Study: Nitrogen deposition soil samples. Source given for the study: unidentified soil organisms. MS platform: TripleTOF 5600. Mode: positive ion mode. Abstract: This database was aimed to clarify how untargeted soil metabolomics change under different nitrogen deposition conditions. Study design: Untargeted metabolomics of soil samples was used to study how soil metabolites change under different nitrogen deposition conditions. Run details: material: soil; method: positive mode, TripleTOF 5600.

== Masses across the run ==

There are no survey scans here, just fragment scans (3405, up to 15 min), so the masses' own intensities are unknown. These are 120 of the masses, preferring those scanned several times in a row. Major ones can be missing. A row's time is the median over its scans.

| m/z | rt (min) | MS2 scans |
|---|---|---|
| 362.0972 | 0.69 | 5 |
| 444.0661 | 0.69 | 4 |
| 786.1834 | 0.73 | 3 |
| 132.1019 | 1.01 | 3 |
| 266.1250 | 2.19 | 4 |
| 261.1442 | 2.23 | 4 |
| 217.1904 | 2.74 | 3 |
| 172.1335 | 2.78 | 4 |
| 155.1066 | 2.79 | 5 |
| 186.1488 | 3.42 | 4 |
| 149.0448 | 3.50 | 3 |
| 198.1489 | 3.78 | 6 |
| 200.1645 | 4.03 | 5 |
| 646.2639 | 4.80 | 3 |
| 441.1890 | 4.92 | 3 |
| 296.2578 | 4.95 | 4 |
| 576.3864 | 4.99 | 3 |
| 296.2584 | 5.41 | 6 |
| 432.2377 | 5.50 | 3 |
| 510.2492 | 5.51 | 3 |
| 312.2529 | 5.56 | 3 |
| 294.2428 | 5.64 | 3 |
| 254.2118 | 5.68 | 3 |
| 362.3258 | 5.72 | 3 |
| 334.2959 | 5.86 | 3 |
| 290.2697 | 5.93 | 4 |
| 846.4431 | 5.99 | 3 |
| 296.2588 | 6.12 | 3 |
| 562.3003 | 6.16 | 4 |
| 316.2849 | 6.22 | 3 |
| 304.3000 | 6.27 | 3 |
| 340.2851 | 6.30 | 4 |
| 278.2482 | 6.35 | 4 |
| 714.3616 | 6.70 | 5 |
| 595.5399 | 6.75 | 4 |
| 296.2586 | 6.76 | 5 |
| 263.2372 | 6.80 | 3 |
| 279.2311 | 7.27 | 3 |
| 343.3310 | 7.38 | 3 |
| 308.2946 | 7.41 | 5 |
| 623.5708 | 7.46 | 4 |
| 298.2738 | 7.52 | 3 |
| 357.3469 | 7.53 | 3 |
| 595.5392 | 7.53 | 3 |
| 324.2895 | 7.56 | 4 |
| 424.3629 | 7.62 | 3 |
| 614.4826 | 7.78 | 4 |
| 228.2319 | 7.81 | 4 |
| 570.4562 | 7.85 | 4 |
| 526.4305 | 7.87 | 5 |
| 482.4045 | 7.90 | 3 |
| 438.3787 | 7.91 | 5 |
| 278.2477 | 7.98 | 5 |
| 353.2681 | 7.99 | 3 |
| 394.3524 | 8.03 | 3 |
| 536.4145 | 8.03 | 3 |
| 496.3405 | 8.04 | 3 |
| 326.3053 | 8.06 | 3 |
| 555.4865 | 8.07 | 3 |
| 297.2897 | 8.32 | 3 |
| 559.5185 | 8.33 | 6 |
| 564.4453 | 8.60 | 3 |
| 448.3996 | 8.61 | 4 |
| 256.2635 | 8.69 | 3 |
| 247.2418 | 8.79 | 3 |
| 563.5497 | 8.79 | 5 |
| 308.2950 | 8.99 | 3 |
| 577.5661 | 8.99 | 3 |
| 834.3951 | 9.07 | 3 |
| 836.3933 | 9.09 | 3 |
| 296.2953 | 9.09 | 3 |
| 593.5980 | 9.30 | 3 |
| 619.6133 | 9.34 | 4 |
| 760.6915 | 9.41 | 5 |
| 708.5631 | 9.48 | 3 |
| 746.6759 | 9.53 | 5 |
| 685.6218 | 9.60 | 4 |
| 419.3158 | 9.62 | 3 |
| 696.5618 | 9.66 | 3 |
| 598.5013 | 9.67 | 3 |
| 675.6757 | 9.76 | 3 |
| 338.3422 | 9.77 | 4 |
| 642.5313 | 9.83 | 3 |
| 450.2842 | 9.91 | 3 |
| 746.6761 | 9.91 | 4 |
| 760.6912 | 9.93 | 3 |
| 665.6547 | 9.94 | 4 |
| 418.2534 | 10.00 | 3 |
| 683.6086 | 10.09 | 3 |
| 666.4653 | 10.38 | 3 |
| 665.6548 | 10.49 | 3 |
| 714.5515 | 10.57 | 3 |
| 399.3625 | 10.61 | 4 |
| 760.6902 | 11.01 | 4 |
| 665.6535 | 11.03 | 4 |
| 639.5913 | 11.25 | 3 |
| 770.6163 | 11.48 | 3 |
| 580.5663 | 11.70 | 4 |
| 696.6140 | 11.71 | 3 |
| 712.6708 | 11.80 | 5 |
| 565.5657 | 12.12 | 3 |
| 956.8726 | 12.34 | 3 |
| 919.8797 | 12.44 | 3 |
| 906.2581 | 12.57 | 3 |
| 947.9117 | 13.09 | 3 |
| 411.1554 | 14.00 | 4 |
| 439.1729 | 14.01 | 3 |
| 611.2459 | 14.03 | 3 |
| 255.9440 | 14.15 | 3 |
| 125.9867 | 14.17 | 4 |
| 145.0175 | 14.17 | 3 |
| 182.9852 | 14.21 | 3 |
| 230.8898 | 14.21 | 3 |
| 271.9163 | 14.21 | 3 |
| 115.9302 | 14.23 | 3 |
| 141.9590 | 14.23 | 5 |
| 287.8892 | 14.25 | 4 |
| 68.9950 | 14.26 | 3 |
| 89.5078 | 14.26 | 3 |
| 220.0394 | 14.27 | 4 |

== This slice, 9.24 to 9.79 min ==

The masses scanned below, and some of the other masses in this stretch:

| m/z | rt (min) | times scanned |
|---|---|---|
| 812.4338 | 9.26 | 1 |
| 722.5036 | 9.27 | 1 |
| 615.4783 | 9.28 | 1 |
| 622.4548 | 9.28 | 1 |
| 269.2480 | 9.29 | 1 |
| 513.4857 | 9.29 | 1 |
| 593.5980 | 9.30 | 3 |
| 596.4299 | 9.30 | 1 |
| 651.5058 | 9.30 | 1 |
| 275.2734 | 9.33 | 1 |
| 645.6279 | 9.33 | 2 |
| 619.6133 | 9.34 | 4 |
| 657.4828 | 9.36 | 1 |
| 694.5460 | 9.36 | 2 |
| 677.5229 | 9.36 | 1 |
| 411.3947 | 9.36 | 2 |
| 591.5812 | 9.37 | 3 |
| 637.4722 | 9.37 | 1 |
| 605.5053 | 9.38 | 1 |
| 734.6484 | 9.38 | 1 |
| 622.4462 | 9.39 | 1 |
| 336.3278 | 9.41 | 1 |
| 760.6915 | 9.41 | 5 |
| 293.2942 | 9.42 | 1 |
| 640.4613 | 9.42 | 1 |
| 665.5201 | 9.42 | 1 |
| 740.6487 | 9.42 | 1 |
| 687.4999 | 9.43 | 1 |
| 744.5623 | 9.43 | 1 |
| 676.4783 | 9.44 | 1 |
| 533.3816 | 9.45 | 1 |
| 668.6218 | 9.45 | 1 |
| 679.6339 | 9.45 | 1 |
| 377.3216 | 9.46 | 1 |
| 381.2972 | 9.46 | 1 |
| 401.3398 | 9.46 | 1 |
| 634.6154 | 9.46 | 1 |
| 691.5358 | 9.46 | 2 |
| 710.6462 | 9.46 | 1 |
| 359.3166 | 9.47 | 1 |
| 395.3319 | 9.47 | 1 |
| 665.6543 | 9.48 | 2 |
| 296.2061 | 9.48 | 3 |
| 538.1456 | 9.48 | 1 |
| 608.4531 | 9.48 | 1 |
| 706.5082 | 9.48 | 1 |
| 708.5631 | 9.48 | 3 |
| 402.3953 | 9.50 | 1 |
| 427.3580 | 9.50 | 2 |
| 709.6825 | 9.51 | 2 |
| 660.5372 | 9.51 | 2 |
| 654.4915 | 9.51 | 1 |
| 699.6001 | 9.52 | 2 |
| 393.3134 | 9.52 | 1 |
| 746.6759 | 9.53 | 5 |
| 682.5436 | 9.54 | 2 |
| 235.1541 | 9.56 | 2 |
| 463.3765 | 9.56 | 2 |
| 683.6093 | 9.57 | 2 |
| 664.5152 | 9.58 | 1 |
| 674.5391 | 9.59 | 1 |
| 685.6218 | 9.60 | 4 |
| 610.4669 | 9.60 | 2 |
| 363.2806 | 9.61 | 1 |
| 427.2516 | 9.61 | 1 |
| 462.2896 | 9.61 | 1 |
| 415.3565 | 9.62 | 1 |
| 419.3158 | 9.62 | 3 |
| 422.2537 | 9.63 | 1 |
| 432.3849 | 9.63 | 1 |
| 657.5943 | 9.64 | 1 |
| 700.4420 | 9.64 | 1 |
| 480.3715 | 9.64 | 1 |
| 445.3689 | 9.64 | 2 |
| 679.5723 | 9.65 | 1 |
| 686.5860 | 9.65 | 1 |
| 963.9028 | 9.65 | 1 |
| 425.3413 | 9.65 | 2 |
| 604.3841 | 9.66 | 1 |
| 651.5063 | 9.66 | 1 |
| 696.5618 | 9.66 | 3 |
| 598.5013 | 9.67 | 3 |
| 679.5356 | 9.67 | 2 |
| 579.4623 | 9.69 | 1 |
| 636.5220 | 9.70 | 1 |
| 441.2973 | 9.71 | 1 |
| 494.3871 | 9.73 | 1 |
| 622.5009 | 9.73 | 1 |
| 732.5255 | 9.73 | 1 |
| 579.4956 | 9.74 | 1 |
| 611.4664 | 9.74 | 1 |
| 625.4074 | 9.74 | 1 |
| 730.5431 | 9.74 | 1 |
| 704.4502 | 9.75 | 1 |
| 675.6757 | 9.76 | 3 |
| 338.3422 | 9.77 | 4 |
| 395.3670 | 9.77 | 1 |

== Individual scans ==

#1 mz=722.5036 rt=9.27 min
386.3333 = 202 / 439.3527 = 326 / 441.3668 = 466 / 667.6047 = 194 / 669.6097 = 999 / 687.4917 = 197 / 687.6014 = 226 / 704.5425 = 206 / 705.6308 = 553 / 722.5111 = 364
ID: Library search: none. Formula: undetermined.

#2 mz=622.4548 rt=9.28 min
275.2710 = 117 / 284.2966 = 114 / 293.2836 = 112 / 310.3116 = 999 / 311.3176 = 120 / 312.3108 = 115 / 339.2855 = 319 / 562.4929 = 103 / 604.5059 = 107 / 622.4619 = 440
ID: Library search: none. Formula: undetermined.

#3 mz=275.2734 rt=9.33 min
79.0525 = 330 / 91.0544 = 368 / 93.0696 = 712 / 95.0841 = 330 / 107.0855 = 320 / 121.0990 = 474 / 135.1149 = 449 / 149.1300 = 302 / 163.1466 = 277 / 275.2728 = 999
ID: The ion is C20H35+. Estimated probability 0.99.
Annotated peaks:
- 275.2728 C20H35+ (precursor)
- 163.1466 C12H19+ (C8H16 lost)
- 107.0855 C8H11+ (C12H24 lost)
- 95.0841 C7H11+ (C13H24 lost)
- 93.0696 C7H9+ (C13H26 lost)
- 91.0544 C7H7+ (C13H28 lost)

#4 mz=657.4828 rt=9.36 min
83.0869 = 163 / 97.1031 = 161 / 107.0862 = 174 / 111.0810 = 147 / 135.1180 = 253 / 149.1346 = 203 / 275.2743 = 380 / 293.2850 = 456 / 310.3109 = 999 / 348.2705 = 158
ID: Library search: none. Formula: undetermined. By mass alone: 135.1180 C10H15+, 107.0862 C8H11+, 83.0869 C6H11+.

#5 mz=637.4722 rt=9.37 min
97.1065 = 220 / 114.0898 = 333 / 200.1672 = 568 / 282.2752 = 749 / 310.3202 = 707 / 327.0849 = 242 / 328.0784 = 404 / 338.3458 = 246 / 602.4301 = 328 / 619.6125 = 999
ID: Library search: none. Formula: undetermined.

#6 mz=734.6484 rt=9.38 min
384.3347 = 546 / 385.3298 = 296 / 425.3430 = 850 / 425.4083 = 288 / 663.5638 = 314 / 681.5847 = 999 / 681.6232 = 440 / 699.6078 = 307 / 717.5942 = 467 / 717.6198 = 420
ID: Tentative composition C42H88NO8+. This ion alone may not settle the call.

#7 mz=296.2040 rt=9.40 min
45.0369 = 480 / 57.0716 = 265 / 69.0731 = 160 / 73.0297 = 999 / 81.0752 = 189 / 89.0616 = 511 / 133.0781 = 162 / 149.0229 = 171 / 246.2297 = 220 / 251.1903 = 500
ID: Tentative composition C13H30NO6+. This scan alone may not settle the call. Much of the strong signal is not assigned to this ion.

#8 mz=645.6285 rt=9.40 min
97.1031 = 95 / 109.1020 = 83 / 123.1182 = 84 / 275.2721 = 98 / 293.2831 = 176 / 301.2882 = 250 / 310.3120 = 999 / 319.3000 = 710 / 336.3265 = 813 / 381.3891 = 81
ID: Tentatively N-[6-[[(Z)-octadec-9-enoyl]amino]hexyl]octadec-9-enamide, CCCCCCCCC=CCCCCCCCC(=O)NCCCCCCNC(=O)CCCCCCCC=CCCCCCCCC or a related isomer (C42H80N2O2, [M+H]+). This scan alone may not settle the call. Estimated probability 0.61.
Annotated peaks:
- 336.3265 C22H42NO+
- 319.3000 C22H39O+
- 310.3120 C20H40NO+
- 301.2882 C22H37+
- 293.2831 C20H37O+
- 275.2721 C20H35+
- 123.1182 C9H15+
- 109.1020 C8H13+

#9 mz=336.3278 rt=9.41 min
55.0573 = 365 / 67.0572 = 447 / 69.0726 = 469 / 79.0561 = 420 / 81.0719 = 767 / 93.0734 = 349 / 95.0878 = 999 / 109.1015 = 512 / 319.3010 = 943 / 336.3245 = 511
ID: The ion is C22H42NO+. This scan alone may not settle the call. Much of the strong signal is not assigned to this ion.

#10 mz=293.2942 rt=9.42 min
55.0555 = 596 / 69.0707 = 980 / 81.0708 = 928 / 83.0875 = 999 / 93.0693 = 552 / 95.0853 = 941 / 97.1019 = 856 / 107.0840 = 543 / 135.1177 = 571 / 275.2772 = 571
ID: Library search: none. Formula: undetermined. By mass alone: 135.1177 C10H15+, 97.1019 C7H13+, 81.0708 C6H9+, 69.0707 C5H9+, 55.0555 C4H7+.

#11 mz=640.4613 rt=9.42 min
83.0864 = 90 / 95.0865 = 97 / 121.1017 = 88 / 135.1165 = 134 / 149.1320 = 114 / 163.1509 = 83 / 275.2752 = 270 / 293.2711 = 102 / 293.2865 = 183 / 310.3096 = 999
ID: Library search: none. Tentative formulas, best first: C32H66NO11+ 0.10. By mass alone: 121.1017 C9H13+, 95.0865 C7H11+, 83.0864 C6H11+.

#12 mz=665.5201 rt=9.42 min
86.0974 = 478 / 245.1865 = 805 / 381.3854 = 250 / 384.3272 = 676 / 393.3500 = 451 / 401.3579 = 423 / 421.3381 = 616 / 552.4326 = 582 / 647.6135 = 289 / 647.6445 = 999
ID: Ion C37H69N4O6+, likely [M+H]+ of C37H68N4O6; structure open. Estimated probability 0.93.
Annotated peaks:
- 552.4326 C31H58N3O5+ (C6H11NO lost)
- 421.3381 C20H45N4O5+
- 393.3500 C24H45N2O2+
- 384.3272 C26H42NO+
- 381.3854 C24H49N2O+
- 245.1865 C12H25N2O3+
- 86.0974 C5H12N+

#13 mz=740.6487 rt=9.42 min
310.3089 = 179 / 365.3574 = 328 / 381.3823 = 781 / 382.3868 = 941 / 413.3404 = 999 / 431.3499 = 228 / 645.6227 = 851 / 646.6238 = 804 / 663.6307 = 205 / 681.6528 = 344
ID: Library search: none. Formula: undetermined.

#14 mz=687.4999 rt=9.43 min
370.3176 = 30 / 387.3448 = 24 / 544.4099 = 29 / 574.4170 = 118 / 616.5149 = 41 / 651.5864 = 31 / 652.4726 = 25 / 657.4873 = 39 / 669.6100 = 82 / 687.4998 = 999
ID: Comes out with scan 12, and the two masses fit one molecule, C37H68N4O6, as [M+H]+ there and [M+Na]+ here. That would make the ion C37H68N4NaO6+.
Annotated peaks:
- 687.4998 C37H68N4NaO6+ (precursor)
- 657.4873 C36H66N4NaO5+ (CH2O lost)
- 370.3176 C22H41N3Na+

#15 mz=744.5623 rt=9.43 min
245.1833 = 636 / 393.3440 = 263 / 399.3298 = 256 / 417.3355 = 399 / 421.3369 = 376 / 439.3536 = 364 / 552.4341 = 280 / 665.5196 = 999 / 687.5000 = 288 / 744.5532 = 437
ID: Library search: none. Formula: undetermined.

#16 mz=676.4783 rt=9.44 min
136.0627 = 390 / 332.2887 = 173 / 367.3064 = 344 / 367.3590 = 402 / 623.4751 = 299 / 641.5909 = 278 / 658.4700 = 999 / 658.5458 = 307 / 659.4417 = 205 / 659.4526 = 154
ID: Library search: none. Formula: undetermined. Precursor loses NH3 to 659.4526, H2O to 658.4700.

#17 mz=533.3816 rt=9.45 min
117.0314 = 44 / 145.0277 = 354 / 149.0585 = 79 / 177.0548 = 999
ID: [M+H]+ of C32H52O6; probably COc1cc(C=CC(=O)OCCCCCCCCCCCCCCCCCCCCCC(=O)O)ccc1O or a near isomer. Estimated probability 0.71. Likely class: Cinnamic acids and derivatives.
Annotated peaks:
- 177.0548 C10H9O3+
- 149.0585 C9H9O2+
- 145.0277 C9H5O2+

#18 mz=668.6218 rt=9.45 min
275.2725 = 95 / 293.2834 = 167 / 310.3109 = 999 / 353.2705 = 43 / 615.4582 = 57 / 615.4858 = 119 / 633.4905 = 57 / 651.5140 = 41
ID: The ion is C41H82NO5+. Estimated probability 0.98.
Annotated peaks:
- 353.2705 C21H37O4+
- 310.3109 C20H40NO+
- 293.2834 C20H37O+
- 275.2725 C20H35+

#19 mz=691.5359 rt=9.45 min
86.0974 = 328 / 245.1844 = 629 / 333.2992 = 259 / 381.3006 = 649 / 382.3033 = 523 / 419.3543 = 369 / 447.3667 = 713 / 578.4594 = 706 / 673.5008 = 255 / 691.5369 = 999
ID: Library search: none. Formula: undetermined. By mass alone: 86.0974 C5H12N+. Commonly read as 86.0974 (leucine or isoleucine immonium), though other structures fit.

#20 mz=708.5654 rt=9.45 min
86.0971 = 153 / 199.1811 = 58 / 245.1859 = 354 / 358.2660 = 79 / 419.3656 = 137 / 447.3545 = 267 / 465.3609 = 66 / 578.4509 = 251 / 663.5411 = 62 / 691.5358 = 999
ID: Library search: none. Tentative formulas, best first: C44H74N3O4+ 0.59. Assuming C44H74N3O4+: fragment formulas: 691.5358 C44H71N2O4+, 663.5411 C43H71N2O3+, 447.3545 C27H47N2O3+, 245.1859 C12H25N2O3+, 199.1811 C11H23N2O+, 86.0971 C5H12N+. Precursor loses NH3 to 691.5358.

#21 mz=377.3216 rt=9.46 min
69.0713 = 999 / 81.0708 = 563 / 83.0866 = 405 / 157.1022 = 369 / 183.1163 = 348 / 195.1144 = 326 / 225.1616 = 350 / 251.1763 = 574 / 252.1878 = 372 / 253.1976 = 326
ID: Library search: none. Formula: undetermined. By mass alone: 83.0866 C6H11+, 81.0708 C6H9+, 69.0713 C5H9+.

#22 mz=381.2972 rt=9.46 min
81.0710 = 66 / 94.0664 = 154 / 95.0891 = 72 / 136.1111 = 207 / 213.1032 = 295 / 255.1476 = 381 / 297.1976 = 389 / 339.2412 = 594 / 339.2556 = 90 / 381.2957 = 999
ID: The ion is C21H42NaO4+. This ion alone may not settle the call. Much of the strong signal is not assigned to this ion.

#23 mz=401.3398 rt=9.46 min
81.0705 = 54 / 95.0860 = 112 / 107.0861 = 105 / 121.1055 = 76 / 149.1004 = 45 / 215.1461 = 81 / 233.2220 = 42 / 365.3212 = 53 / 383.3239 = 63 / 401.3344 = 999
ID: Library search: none. Formula: undetermined. By mass alone: 107.0861 C8H11+, 95.0860 C7H11+, 81.0705 C6H9+.

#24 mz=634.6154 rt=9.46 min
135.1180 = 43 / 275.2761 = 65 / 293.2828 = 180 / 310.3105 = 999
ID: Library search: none. Tentative formulas, best first: C41H80NO3+ 0.73. Top candidate: [M+H]+ of C41H79NO3. Assuming C41H80NO3+: peaks explained: 310.3105 C20H40NO+, 293.2828 C20H37O+, 135.1180 C10H15+.

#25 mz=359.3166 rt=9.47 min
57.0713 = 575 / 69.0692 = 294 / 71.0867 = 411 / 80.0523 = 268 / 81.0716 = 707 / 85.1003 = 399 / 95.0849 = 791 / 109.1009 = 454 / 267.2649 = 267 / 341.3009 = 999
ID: Likely the lipid MG 18:0 (C21H42O4, [M+H]+). Estimated probability 0.73.
Annotated peaks:
- 109.1009 C8H13+
- 95.0849 C7H11+
- 85.1003 C6H13+
- 71.0867 C5H11+
- 69.0692 C5H9+
- 57.0713 C4H9+

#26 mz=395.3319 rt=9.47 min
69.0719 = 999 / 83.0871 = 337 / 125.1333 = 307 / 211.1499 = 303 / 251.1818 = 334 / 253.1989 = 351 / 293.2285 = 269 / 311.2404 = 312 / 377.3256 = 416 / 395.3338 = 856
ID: The ion is C28H43O+. This ion alone may not settle the call.

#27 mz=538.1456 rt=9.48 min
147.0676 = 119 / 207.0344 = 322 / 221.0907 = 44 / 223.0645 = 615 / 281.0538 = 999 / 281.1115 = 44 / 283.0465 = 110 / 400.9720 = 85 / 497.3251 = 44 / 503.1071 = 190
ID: Reads as siloxane background ion. Estimated probability 0.95.

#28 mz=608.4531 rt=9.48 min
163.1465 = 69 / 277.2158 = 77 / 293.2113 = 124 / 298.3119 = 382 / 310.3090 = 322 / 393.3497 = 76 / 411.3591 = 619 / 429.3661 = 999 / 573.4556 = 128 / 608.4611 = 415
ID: Tentative composition C35H62NO7+. Estimated probability 0.80.
Annotated peaks:
- 411.3591 C29H47O+ (C6H15NO6 lost)
- 310.3090 C20H40NO+
- 298.3119 C19H40NO+
- 293.2113 C18H29O3+
- 277.2158 C18H29O2+
- 163.1465 C12H19+

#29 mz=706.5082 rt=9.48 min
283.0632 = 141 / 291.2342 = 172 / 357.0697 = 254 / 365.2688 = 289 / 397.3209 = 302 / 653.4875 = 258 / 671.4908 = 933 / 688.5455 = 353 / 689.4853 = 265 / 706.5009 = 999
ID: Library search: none. Formula: undetermined. Precursor loses NH3 to 689.4853.

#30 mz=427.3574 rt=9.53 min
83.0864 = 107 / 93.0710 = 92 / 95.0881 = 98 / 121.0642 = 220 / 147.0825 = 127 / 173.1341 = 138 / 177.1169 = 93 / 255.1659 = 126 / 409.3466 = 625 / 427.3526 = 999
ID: The ion is C29H47O2+. Estimated probability 0.92.
Annotated peaks:
- 427.3526 C29H47O2+ (precursor)
- 409.3466 C29H45O+ (H2O lost)
- 121.0642 C8H9O+
- 93.0710 C7H9+
- 83.0864 C6H11+
Structure candidates for C29H46O2 [M+H]+, most likely first:
- 5% CC(C)C(O)CCC(C)C1CCC2C3CC=C4C5(CC5)C(=O)CCC4(C)C3CCC12C
- 4% CC(C)CCCC(C)C1CC(O)C2C3CC=C4C5(CC5)C(=O)CCC4(C)C3CCC12C
- 3% Antcamphorol H, C=C(CCC(C)C1CCC2C3=CCC4C(C)C(O)CCC4(C)C3=CC(O)C21C)C(C)C
- 88% not listed

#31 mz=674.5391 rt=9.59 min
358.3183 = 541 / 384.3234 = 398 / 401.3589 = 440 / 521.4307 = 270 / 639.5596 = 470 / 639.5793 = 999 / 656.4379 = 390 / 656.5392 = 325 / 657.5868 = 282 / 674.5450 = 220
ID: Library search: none. Formula: undetermined.

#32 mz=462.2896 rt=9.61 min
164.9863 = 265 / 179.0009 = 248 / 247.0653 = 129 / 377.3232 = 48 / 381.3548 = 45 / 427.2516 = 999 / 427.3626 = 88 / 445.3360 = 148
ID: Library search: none. Tentative formulas, best first: C23H44NO6S+ 0.20. Precursor loses H2O + NH3 to 427.2516.

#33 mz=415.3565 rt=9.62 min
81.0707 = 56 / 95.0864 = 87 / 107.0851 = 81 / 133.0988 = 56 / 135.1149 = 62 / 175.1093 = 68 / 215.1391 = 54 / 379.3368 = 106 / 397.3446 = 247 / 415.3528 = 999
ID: The ion is C28H47O2+. Estimated probability 0.98. Likely class: Steroids and steroid derivatives.
Annotated peaks:
- 415.3528 C28H47O2+ (precursor)
- 397.3446 C28H45O+ (H2O lost)
- 379.3368 C28H43+ (2 H2O lost)
- 107.0851 C8H11+
- 95.0864 C7H11+
- 81.0707 C6H9+
Structure candidates for C28H46O2 [M+H]+, most likely first:
- 5% C=C1C(=CC=C2CCCC3(C)C2CCC3C(C)CCC(C)C(C)C)CC(O)CC1O
- 4% CC(C)C(C)C(O)CC(C)C1CCC2C3=CC=C4CC(O)CCC4(C)C3CCC21C
- 4% CC(C)C(C)CC(O)C(C)C1CCC2C3=CC=C4CC(O)CCC4(C)C3CCC21C
- 87% not listed

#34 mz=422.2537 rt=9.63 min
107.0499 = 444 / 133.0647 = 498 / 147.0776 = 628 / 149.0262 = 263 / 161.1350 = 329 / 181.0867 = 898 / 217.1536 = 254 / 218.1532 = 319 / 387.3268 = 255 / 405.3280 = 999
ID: Tentative composition C23H36NO6+. This ion alone may not settle the call.

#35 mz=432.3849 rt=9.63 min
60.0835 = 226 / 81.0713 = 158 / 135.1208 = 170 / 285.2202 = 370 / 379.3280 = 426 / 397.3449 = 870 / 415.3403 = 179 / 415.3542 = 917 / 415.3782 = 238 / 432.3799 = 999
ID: The ion is C28H50NO2+. Estimated probability 0.97.
Annotated peaks:
- 432.3799 C28H50NO2+ (precursor)
- 415.3542 C28H47O2+ (NH3 lost)
- 397.3449 C28H45O+ (H2O + NH3 lost)
- 81.0713 C6H9+

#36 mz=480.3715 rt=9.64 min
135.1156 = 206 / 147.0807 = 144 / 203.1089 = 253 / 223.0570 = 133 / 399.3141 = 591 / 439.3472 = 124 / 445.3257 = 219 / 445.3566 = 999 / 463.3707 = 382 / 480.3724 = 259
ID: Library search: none. Tentative formulas, best first: C25H54NO5S+ 0.08.

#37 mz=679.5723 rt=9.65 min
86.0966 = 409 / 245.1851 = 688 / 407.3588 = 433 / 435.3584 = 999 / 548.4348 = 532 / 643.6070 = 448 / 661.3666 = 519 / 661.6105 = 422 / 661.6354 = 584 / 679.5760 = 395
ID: Ion C42H76N2NaO3+, likely [M+Na]+ of C42H76N2O3; structure open. Estimated probability 0.77. Likely class: Fatty Acyls. This ion alone may not settle the call.
Annotated peaks:
- 679.5760 C42H76N2NaO3+ (precursor)
- 407.3588 C23H48N2NaO2+
- 86.0966 C5H12N+

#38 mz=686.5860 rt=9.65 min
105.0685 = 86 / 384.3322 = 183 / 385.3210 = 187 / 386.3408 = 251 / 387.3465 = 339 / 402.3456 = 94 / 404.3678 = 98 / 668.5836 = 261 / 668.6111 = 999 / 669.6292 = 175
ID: Tentative composition C42H81KNO3+. This ion alone may not settle the call.

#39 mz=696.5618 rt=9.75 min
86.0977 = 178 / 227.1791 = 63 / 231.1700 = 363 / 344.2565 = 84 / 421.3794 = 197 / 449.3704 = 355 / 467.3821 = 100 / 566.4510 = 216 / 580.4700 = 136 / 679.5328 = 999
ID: Ion C38H74N5O6+, likely [M+NH4]+ of C38H70N4O6; structure open. Estimated probability 0.87.
Annotated peaks:
- 679.5328 C38H71N4O6+ (NH3 lost)
- 580.4700 C33H62N3O5+ (C5H12N2O lost)
- 421.3794 C26H49N2O2+
- 231.1700 C11H23N2O3+
- 227.1791 C17H23+
- 86.0977 C5H12N+

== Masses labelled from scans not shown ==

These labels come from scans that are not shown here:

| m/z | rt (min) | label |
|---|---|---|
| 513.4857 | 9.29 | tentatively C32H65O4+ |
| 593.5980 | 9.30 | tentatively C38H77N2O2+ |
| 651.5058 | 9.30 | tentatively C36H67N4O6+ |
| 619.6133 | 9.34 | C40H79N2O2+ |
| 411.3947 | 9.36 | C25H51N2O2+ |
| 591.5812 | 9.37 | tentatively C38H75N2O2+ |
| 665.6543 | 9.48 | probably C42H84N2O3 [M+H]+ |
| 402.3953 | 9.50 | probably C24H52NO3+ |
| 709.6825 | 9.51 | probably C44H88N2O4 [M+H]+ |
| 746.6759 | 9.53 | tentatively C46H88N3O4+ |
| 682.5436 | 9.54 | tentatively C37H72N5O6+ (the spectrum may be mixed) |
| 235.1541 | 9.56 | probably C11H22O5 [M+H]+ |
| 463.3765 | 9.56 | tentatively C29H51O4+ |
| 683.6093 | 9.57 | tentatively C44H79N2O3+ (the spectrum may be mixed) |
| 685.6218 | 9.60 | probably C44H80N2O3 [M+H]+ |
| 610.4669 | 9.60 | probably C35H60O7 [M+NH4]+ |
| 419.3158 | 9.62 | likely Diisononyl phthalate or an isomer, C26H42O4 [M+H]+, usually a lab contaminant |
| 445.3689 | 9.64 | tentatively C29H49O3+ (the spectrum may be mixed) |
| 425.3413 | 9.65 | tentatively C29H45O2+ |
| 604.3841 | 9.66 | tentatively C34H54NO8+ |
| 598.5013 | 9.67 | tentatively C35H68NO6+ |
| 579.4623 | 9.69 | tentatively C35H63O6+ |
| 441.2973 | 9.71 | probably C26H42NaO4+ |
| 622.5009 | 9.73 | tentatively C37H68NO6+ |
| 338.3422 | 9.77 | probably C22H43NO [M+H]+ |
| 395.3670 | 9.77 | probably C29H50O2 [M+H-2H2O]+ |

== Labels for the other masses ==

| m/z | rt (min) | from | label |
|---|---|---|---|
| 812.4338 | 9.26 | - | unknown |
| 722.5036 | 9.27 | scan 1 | unknown |
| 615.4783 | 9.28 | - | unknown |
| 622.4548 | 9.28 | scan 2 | unknown |
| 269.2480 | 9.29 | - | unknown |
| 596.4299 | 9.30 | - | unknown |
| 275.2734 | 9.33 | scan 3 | C20H35+ |
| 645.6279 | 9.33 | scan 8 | tentatively N-[6-[[(Z)-octadec-9-enoyl]amino]hexyl]octadec-9-enamide or an isomer, C42H80N2O2 [M+H]+, usually a lab contaminant |
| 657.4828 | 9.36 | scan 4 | unknown |
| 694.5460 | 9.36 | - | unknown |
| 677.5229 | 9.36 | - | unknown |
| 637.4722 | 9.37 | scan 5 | unknown |
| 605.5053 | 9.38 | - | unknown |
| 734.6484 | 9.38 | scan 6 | tentatively C42H88NO8+ |
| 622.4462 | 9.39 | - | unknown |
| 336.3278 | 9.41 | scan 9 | probably C22H42NO+ (the spectrum may be mixed) |
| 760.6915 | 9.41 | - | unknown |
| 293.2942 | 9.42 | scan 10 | unknown |
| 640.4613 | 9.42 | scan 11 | unknown |
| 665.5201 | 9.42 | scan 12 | probably C37H68N4O6 [M+H]+ |
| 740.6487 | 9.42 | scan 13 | unknown |
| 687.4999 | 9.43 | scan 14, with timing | probably [M+Na]+ of the molecule that gives 665.5201 (C37H68N4O6) |
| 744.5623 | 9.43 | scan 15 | unknown |
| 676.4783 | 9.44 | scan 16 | unknown |
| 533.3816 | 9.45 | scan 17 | likely COc1cc(C=CC(=O)OCCCCCCCCCCCCCCCCCCCCCC(=O)O)ccc1O or an isomer, C32H52O6 [M+H]+ |
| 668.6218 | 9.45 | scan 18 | C41H82NO5+ |
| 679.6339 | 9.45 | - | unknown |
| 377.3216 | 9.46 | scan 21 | unknown |
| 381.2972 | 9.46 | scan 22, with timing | probably [M+Na]+ of the molecule that gives 359.3166 (likely MG 18:0) |
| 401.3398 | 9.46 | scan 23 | unknown |
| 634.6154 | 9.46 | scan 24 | unknown |
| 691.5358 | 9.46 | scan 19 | unknown |
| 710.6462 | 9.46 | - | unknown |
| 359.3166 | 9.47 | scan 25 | likely MG 18:0, C21H42O4 [M+H]+ |
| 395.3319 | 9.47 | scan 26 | probably C28H43O+ |
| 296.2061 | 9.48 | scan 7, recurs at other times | tentatively C13H30NO6+ (the spectrum may be mixed) (perhaps background, or a peak's tail) |
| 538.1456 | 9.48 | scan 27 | probably a siloxane background ion |
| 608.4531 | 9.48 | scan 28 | tentatively C35H62NO7+ |
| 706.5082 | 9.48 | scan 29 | unknown |
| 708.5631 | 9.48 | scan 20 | unknown |
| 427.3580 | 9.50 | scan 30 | C29H47O2+ |
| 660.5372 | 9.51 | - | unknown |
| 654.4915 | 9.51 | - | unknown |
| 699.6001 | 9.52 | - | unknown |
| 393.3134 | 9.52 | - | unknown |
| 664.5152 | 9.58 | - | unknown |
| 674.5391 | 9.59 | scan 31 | unknown |
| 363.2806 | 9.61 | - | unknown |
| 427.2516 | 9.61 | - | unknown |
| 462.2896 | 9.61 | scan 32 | unknown |
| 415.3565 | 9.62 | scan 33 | C28H47O2+ |
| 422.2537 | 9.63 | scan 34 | tentatively C23H36NO6+ |
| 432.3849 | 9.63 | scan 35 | C28H50NO2+ |
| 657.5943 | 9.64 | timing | probably [M+H]+ of the molecule that gives 679.5723 (C42H76N2O3) |
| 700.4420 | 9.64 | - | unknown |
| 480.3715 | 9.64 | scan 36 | unknown |
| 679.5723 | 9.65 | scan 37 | probably C42H76N2O3 [M+Na]+ |
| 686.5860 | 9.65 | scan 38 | tentatively C42H81KNO3+ |
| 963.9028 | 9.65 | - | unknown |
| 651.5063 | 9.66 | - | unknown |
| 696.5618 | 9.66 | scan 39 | probably C38H70N4O6 [M+NH4]+ |
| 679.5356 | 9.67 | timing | probably [M+H]+ of the molecule that gives 696.5618 (C38H70N4O6) |
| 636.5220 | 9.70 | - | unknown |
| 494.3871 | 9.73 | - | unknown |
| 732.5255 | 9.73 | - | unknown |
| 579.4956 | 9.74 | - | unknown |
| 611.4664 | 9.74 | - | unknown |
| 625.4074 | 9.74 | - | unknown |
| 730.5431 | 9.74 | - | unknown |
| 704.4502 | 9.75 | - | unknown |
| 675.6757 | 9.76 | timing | probably [2M+H]+ of the molecule that gives 338.3422 (C22H43NO) |

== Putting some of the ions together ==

- At 9.42 min, 2 masses probably come from one molecule, C37H68N4O6: 665.5201 [M+H]+ and 687.4999 [M+Na]+.
- At 9.47 min, 2 masses probably come from one molecule, likely MG 18:0 (C21H42O4): 359.3166 [M+H]+ and 381.2972 [M+Na]+.
- At 9.65 min, 2 masses probably come from one molecule, C42H76N2O3: 679.5723 [M+Na]+ and 657.5943 [M+H]+.
- At 9.66 min, 2 masses probably come from one molecule, C38H70N4O6: 696.5618 [M+NH4]+ and 679.5356 [M+H]+.
- At 9.77 min, 2 masses probably come from one molecule, C22H43NO: 338.3422 [M+H]+ and 675.6757 [2M+H]+.